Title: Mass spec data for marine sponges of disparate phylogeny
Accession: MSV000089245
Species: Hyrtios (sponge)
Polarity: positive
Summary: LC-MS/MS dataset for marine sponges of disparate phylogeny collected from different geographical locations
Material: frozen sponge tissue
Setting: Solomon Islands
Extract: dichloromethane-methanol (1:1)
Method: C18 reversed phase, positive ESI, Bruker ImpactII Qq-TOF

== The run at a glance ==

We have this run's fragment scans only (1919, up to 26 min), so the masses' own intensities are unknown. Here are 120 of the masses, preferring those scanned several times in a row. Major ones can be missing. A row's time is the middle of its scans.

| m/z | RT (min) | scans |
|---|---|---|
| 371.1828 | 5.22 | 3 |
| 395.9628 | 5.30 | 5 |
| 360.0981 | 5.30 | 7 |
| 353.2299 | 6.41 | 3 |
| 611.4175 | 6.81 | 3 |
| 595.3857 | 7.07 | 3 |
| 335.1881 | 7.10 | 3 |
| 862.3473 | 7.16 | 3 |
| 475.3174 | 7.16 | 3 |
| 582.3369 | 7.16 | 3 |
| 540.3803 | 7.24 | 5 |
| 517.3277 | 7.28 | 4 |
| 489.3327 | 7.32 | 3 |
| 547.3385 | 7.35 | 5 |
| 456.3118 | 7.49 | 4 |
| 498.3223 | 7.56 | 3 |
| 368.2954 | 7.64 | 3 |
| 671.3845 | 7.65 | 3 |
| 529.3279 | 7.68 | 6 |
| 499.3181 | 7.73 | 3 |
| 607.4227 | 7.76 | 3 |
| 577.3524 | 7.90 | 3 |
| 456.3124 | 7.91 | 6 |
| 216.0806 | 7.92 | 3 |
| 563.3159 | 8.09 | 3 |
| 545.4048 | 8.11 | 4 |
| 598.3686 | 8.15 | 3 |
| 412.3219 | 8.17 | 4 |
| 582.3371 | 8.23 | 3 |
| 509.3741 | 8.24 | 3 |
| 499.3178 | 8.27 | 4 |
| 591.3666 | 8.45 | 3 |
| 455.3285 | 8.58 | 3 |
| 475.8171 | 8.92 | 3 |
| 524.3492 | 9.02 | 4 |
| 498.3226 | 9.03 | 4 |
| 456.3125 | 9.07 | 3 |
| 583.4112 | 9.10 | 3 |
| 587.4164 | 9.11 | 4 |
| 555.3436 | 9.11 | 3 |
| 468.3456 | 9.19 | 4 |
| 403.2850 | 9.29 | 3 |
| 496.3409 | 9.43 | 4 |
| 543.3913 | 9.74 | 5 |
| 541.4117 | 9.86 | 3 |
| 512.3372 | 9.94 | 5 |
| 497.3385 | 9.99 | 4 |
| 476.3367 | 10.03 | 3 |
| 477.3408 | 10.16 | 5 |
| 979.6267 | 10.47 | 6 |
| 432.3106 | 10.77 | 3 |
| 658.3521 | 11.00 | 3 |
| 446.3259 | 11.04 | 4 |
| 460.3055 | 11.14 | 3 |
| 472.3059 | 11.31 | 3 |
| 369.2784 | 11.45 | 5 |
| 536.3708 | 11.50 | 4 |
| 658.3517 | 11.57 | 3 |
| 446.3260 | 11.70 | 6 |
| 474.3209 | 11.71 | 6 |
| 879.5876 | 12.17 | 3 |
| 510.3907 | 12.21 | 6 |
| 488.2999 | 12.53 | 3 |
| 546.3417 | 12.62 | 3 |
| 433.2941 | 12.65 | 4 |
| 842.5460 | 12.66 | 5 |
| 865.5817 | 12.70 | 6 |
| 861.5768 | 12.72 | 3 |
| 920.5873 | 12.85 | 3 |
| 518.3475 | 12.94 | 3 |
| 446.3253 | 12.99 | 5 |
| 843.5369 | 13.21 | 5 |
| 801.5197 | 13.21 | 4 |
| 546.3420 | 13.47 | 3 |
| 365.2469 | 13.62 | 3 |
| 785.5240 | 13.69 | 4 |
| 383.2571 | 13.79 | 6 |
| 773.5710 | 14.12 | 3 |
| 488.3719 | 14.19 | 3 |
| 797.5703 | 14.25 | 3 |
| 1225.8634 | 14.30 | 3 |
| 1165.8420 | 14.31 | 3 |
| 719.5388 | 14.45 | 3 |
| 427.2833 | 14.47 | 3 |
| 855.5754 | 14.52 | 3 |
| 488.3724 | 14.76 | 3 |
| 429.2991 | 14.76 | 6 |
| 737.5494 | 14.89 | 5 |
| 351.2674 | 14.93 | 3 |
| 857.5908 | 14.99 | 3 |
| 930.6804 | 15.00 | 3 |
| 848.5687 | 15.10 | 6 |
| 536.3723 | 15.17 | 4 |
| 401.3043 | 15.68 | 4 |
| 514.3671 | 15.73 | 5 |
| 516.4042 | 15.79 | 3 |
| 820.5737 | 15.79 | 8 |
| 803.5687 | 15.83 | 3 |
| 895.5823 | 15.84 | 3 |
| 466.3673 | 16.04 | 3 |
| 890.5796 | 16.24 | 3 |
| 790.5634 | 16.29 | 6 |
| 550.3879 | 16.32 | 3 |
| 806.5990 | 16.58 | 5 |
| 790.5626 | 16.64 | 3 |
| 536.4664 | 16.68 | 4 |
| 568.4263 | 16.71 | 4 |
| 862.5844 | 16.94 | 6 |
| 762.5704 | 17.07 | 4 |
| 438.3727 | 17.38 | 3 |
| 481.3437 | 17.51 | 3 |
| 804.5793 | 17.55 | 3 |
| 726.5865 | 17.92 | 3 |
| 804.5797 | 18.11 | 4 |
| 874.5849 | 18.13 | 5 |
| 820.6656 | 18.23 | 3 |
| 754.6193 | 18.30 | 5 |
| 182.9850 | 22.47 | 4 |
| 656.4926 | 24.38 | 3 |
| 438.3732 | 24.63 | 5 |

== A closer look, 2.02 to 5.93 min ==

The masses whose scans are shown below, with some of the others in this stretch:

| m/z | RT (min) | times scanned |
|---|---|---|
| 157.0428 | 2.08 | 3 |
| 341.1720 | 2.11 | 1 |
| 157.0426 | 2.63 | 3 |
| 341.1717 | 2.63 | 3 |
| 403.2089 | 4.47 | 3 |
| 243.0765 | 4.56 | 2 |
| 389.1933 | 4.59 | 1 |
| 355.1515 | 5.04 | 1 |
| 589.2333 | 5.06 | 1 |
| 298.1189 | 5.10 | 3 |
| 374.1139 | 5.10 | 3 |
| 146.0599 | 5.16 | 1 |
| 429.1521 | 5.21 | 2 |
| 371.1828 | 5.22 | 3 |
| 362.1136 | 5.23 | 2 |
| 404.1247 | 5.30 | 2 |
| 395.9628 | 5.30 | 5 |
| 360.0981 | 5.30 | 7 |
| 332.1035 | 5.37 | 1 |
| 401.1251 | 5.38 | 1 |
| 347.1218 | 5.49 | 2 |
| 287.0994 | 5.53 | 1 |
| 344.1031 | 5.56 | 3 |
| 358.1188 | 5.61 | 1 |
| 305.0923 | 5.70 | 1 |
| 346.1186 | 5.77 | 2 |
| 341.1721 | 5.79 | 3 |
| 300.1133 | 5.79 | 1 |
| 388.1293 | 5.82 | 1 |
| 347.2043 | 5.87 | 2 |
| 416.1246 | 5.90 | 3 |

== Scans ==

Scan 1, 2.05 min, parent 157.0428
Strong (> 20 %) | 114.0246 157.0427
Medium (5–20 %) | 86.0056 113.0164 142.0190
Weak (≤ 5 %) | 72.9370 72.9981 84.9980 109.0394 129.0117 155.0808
Fragment formulas: 129.0117 C4H5N2OS+, 113.0164 C4H5N2S+, 109.0394 C5H5N2O+, 86.0056 C3H4NS+. Likely formula C6H8N2OS ([M+H]+, ion C6H9N2OS+). (p = 0.83)

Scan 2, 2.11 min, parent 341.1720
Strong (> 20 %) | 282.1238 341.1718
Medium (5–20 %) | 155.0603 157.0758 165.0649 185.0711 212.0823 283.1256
Likely formula C17H20N6O2 ([M+H]+, ion C17H21N6O2+). (p = 0.96).
Candidates for C17H20N6O2 [M+H]+, with the chance of each:
  N=C(N)NCCCC1NC(=O)C(=Cc2c[nH]c3ccccc23)NC1=O (in silico): 0.22
  other: 0.78

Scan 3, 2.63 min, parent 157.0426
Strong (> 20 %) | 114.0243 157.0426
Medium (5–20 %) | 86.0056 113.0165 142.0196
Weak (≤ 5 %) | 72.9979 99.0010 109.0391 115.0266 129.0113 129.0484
Likely formula C6H8N2OS ([M+H]+, ion C6H9N2OS+). (p = 0.83)

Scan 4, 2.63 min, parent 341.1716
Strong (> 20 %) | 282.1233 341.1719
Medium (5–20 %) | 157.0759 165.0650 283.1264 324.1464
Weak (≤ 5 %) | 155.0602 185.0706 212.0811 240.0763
Likely formula C17H20N6O2 ([M+H]+, ion C17H21N6O2+). (p = 0.97).
Candidates for C17H20N6O2 [M+H]+, with the chance of each:
  N=C(N)NCCCC1NC(=O)C(=Cc2c[nH]c3ccccc23)NC1=O (in silico): 0.22
  other: 0.78

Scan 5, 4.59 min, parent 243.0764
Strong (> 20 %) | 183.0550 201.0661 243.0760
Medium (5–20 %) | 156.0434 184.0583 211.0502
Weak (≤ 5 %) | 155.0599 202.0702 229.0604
Likely formula C13H10N2O3 ([M+H]+, ion C13H11N2O3+). (p = 0.99). Likely class: Harmala alkaloids.
Candidates for C13H10N2O3 [M+H]+, with the chance of each:
  Begonanline, COC(=O)c1nccc2c1[nH]c1ccc(O)cc12: 0.24
  methyl 4-oxo-1,5-dihydropyrido[3,2-b]indole-2-carboxylate, COC(=O)c1cc(=O)c2[nH]c3ccccc3c2[nH]1: 0.04
  4-hydroxy-1-methoxycarbonyl-beta-carboline, COC(=O)c1ncc(O)c2c1[nH]c1ccccc12: 0.04
  other: 0.68

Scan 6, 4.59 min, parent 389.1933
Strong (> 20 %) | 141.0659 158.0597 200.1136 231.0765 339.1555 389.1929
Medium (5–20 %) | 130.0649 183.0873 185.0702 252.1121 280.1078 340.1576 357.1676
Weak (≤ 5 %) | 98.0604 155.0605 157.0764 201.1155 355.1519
Precursor loses CH4O to 357.1676. Fragments with one fitting formula: 130.0649 C9H8N+, 98.0604 C5H8NO+. Possible markers: 130.0649 (indole methylene). Formula: undetermined. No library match.

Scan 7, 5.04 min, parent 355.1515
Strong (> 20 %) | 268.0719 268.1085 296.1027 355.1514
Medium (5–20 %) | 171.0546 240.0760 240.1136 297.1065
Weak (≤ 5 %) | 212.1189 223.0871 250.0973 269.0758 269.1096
Likely formula C17H18N6O3 ([M+H]+, ion C17H19N6O3+). (p = 0.90)

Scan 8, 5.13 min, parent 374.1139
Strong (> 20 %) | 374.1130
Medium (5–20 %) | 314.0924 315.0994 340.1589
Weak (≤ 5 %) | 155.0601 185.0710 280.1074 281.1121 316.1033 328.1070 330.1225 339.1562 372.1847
Precursor loses CO2 to 330.1225, CH2O2 to 328.1070, C2H4O2 to 314.0924. Formula: undetermined. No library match.

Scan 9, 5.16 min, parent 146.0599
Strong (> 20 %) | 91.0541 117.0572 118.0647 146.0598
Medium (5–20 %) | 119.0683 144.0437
Fragment formulas: 118.0647 C8H8N+, 91.0541 C7H7+. The ion is C9H8NO+. (p = 1.00)

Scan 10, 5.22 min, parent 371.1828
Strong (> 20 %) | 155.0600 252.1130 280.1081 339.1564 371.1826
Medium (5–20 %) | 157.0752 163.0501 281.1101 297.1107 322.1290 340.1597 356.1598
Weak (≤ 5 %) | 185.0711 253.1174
Precursor loses CH4O to 339.1564. Fragments with one fitting formula: 157.0752 C10H9N2+. Ranked ion formulas (unconfirmed): C18H23N6O3+, score 0.10. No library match.

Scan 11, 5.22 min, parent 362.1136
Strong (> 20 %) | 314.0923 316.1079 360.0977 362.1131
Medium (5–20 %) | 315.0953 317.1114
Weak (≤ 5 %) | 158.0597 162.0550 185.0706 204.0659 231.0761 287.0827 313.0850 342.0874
Likely formula C20H15N3O4 ([M+H]+, ion C20H16N3O4+). (p = 0.93).
Candidates for C20H15N3O4 [M+H]+, with the chance of each:
  O=C(O)C1Cc2c[nH]c3ccc(O)c(c23)C(c2c[nH]c3ccc(O)cc23)=N1: 0.39
  other: 0.61

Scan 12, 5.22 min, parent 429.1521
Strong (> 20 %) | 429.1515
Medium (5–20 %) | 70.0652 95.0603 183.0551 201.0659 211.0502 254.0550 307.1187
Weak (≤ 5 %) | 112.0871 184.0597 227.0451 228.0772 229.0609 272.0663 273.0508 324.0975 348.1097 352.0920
Fragments with one fitting formula: 95.0603 C5H7N2+, 70.0652 C4H8N+. Possible markers: 70.0652 (proline immonium). Formula: undetermined. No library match.

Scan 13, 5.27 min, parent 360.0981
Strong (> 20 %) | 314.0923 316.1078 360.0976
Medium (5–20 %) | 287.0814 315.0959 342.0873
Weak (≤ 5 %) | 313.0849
Likely formula C20H13N3O4 ([M+H]+, ion C20H14N3O4+). (p = 0.98).
Candidates for C20H13N3O4 [M+H]+, with the chance of each:
  O=C(O)c1c(-c2c[nH]c3cc(O)ccc23)ncc2[nH]c3ccc(O)cc3c12: 0.23
  hyrtimomine B, O=C(O)C1Cc2c[nH]c3ccc4oc5nc6ccc(O)cc6c-5c(c4c23)N1: 0.21
  O=C1N=c2ccc(O)cc2=C1c1cc(-c2c[nH]c3ccc(O)cc23)[nH]c1O: 0.07
  other: 0.49

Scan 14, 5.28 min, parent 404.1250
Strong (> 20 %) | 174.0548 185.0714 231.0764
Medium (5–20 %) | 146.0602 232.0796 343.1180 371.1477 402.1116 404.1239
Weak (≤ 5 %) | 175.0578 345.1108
Fragments: 231.0764 C12H11N2O3+, 185.0714 C11H9N2O+, 174.0548 C10H8NO2+. Likely formula C22H17N3O5 ([M+H]+, ion C22H18N3O5+). (p = 0.71)

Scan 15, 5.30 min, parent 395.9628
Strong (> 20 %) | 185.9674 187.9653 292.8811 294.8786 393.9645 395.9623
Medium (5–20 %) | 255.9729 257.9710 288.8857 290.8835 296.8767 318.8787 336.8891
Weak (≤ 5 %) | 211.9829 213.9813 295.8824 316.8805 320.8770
Likely inorganic or metal-containing ion. (p = 0.80)

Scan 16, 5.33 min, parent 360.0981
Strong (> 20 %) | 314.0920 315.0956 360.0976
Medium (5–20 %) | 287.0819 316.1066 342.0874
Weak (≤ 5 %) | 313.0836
Likely formula C20H13N3O4 ([M+H]+, ion C20H14N3O4+). (p = 0.98).
Candidates for C20H13N3O4 [M+H]+, with the chance of each:
  O=C(O)c1c(-c2c[nH]c3cc(O)ccc23)ncc2[nH]c3ccc(O)cc3c12: 0.23
  hyrtimomine B, O=C(O)C1Cc2c[nH]c3ccc4oc5nc6ccc(O)cc6c-5c(c4c23)N1: 0.21
  O=C1N=c2ccc(O)cc2=C1c1cc(-c2c[nH]c3ccc(O)cc23)[nH]c1O: 0.07
  other: 0.49

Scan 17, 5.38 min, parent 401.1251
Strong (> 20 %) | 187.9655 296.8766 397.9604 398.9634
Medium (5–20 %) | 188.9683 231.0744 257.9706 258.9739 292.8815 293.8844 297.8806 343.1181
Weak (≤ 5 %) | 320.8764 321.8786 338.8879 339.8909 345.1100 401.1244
Ion formula probably C22H17N4O4+. This ion alone may not settle the call. Some main peaks are unassigned, so the spectrum may be mixed.

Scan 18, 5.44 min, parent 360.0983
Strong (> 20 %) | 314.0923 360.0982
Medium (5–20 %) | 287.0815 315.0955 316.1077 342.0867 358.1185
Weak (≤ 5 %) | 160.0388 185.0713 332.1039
Likely formula C20H13N3O4 ([M+H]+, ion C20H14N3O4+). (p = 0.98).
Candidates for C20H13N3O4 [M+H]+, with the chance of each:
  O=C(O)c1c(-c2c[nH]c3cc(O)ccc23)ncc2[nH]c3ccc(O)cc3c12: 0.23
  hyrtimomine B, O=C(O)C1Cc2c[nH]c3ccc4oc5nc6ccc(O)cc6c-5c(c4c23)N1: 0.21
  O=C1N=c2ccc(O)cc2=C1c1cc(-c2c[nH]c3ccc(O)cc23)[nH]c1O: 0.07
  other: 0.49

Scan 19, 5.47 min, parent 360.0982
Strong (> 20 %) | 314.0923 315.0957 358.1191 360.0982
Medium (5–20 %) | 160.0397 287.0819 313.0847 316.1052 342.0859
Assigned ions: 314.0923 C19H12N3O2+, 287.0819 C18H11N2O2+, 160.0397 C9H6NO2+. Likely formula C20H13N3O4 ([M+H]+, ion C20H14N3O4+). (p = 0.97).
Candidates for C20H13N3O4 [M+H]+, with the chance of each:
  O=C(O)c1c(-c2c[nH]c3cc(O)ccc23)ncc2[nH]c3ccc(O)cc3c12: 0.23
  hyrtimomine B, O=C(O)C1Cc2c[nH]c3ccc4oc5nc6ccc(O)cc6c-5c(c4c23)N1: 0.21
  O=C1N=c2ccc(O)cc2=C1c1cc(-c2c[nH]c3ccc(O)cc23)[nH]c1O: 0.07
  other: 0.49

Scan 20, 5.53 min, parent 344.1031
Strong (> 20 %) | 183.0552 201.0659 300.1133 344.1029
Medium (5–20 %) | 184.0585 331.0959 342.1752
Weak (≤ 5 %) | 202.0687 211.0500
Fragments: 300.1133 C19H14N3O+, 201.0659 C11H9N2O2+, 183.0552 C11H7N2O+. Likely formula C20H13N3O3 ([M+H]+, ion C20H14N3O3+). (p = 0.96). Likely class: Harmala alkaloids.
Candidates for C20H13N3O3 [M+H]+, with the chance of each:
  Hyrtiosulawesine, O=C(c1c[nH]c2ccc(O)cc12)c1nccc2c1[nH]c1ccc(O)cc12: 0.21
  Violacein, O=C1N=c2ccccc2=C1c1cc(-c2c[nH]c3ccc(O)cc23)[nH]c1O: 0.03
  O=C(c1c[nH]c2cc(O)ccc12)c1nccc2c1[nH]c1ccc(O)cc12 (in silico): 0.03
  other: 0.73

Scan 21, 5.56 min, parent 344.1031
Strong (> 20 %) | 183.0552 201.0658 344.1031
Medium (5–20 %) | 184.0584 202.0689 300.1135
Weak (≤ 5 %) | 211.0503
Likely formula C20H13N3O3 ([M+H]+, ion C20H14N3O3+). (p = 0.96). Likely class: Harmala alkaloids.
Candidates for C20H13N3O3 [M+H]+, with the chance of each:
  Hyrtiosulawesine, O=C(c1c[nH]c2ccc(O)cc12)c1nccc2c1[nH]c1ccc(O)cc12: 0.21
  Violacein, O=C1N=c2ccccc2=C1c1cc(-c2c[nH]c3ccc(O)cc23)[nH]c1O: 0.03
  O=C(c1c[nH]c2cc(O)ccc12)c1nccc2c1[nH]c1ccc(O)cc12 (in silico): 0.03
  other: 0.73

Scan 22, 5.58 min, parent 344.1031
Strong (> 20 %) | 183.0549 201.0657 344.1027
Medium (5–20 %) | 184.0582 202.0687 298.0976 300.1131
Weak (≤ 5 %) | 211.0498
Assigned product ions: 300.1131 C19H14N3O+, 298.0976 C19H12N3O+, 211.0498 C12H7N2O2+, 201.0657 C11H9N2O2+, 183.0549 C11H7N2O+. Likely formula C20H13N3O3 ([M+H]+, ion C20H14N3O3+). (p = 0.96). Likely class: Harmala alkaloids.
Candidates for C20H13N3O3 [M+H]+, with the chance of each:
  Hyrtiosulawesine, O=C(c1c[nH]c2ccc(O)cc12)c1nccc2c1[nH]c1ccc(O)cc12: 0.21
  Violacein, O=C1N=c2ccccc2=C1c1cc(-c2c[nH]c3ccc(O)cc23)[nH]c1O: 0.03
  O=C(c1c[nH]c2cc(O)ccc12)c1nccc2c1[nH]c1ccc(O)cc12 (in silico): 0.03
  other: 0.73

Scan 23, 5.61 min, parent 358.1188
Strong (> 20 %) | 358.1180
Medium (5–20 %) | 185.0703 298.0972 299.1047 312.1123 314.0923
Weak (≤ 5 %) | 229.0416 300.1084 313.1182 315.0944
Precursor loses CH2O2 to 312.1123, C2H4O2 to 298.0972. Fragments: 314.0923 C19H12N3O2+, 185.0703 C11H9N2O+. Likely formula C21H15N3O3 ([M+H]+, ion C21H16N3O3+). (p = 0.70)

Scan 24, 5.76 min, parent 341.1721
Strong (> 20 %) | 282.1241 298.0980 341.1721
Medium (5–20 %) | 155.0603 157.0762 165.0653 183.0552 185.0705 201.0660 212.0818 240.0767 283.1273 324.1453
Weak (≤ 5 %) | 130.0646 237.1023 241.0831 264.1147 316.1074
Likely formula C17H20N6O2 ([M+H]+, ion C17H21N6O2+). (p = 0.92).
Candidates for C17H20N6O2 [M+H]+, with the chance of each:
  N=C(N)NCCCC1NC(=O)C(=Cc2c[nH]c3ccccc23)NC1=O (in silico): 0.22
  other: 0.78

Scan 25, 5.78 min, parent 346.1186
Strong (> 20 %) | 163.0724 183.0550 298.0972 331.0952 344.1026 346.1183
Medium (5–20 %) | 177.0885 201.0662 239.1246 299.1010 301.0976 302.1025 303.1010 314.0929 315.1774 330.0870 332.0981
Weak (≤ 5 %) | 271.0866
Precursor loses CH4O to 314.0929, CH3NO to 301.0976. Likely formula C20H15N3O3 ([M+H]+, ion C20H16N3O3+). (p = 0.82)

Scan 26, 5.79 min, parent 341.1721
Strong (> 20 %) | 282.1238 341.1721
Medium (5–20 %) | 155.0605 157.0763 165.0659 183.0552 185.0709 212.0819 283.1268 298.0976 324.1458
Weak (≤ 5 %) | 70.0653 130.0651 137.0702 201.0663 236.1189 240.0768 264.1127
Assigned product ions: 282.1238 C16H16N3O2+, 183.0552 C11H7N2O+, 157.0763 C10H9N2+. Likely formula C17H20N6O2 ([M+H]+, ion C17H21N6O2+). (p = 0.93).
Candidates for C17H20N6O2 [M+H]+, with the chance of each:
  N=C(N)NCCCC1NC(=O)C(=Cc2c[nH]c3ccccc23)NC1=O (in silico): 0.22
  other: 0.78

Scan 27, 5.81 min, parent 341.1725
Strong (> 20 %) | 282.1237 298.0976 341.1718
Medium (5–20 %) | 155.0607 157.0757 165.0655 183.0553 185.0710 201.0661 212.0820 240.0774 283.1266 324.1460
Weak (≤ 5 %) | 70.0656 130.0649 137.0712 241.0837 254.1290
Precursor loses NH3 to 324.1460. Likely formula C17H20N6O2 ([M+H]+, ion C17H21N6O2+). (p = 0.92).
Candidates for C17H20N6O2 [M+H]+, with the chance of each:
  N=C(N)NCCCC1NC(=O)C(=Cc2c[nH]c3ccccc23)NC1=O (in silico): 0.22
  other: 0.78

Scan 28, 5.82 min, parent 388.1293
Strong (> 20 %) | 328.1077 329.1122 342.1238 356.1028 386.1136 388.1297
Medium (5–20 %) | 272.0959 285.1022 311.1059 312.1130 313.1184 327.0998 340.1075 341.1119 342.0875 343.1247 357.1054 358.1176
Precursor loses CH4O to 356.1028, CH2O2 to 342.1238, C2H6O to 342.0875, C2H4O2 to 328.1077. Formula: undetermined. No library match.

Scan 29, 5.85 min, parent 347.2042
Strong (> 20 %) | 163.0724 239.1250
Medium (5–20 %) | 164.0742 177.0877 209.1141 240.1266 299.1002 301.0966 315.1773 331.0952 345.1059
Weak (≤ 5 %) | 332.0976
Precursor loses CH4O to 315.1773. Tentatively COCNc1nc(N(COC)COC)nc(N(COC)COC)n1 (C13H26N6O5, [M+H]+). (p = 0.67). Likely class: Triazines.
Candidates for C13H26N6O5 [M+H]+, with the chance of each:
  COCNc1nc(N(COC)COC)nc(N(COC)COC)n1: 0.67
  other: 0.33

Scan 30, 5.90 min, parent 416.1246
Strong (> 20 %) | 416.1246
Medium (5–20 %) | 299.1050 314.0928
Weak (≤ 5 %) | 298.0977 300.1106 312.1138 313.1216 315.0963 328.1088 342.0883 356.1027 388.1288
Precursor loses CO to 388.1288. Ranked ion formulas (unconfirmed): C23H18N3O5+, score 0.14. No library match.

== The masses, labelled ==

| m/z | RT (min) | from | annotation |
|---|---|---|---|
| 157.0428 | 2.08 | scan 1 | probably C6H8N2OS [M+H]+ |
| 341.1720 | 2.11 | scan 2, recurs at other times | probably C17H20N6O2 [M+H]+ (perhaps background, or a peak's tail) |
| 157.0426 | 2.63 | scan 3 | probably C6H8N2OS [M+H]+ |
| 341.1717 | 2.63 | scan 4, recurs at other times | probably C17H20N6O2 [M+H]+ (perhaps background, or a peak's tail) |
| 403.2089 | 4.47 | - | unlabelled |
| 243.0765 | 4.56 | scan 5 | probably C13H10N2O3 [M+H]+ |
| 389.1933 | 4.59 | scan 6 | unlabelled |
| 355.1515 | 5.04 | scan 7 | probably C17H18N6O3 [M+H]+ |
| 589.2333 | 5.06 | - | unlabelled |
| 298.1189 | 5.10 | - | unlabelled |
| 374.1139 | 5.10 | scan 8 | unlabelled |
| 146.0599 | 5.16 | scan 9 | C9H8NO+ |
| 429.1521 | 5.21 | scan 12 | unlabelled |
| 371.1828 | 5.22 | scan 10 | unlabelled |
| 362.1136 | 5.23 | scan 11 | probably C20H15N3O4 [M+H]+ |
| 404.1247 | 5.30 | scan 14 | probably C22H17N3O5 [M+H]+ |
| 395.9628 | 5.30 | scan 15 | probably an inorganic or metal-containing ion |
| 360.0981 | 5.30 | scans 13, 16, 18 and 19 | probably C20H13N3O4 [M+H]+ |
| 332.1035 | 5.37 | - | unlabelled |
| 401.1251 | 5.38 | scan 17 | tentatively C22H17N4O4+ (the spectrum may be mixed) |
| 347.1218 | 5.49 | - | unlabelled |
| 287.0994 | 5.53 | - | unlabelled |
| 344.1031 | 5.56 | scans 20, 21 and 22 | probably C20H13N3O3 [M+H]+ |
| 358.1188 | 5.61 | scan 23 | probably C21H15N3O3 [M+H]+ |
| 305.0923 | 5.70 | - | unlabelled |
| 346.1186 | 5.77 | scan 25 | probably C20H15N3O3 [M+H]+ |
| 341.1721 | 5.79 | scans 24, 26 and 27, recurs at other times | probably C17H20N6O2 [M+H]+ (perhaps background, or a peak's tail) |
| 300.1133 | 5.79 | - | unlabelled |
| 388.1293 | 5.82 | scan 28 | unlabelled |
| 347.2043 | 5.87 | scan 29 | tentatively COCNc1nc(N(COC)COC)nc(N(COC)COC)n1, C13H26N6O5 [M+H]+, usually a lab contaminant |
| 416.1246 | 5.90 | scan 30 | unlabelled |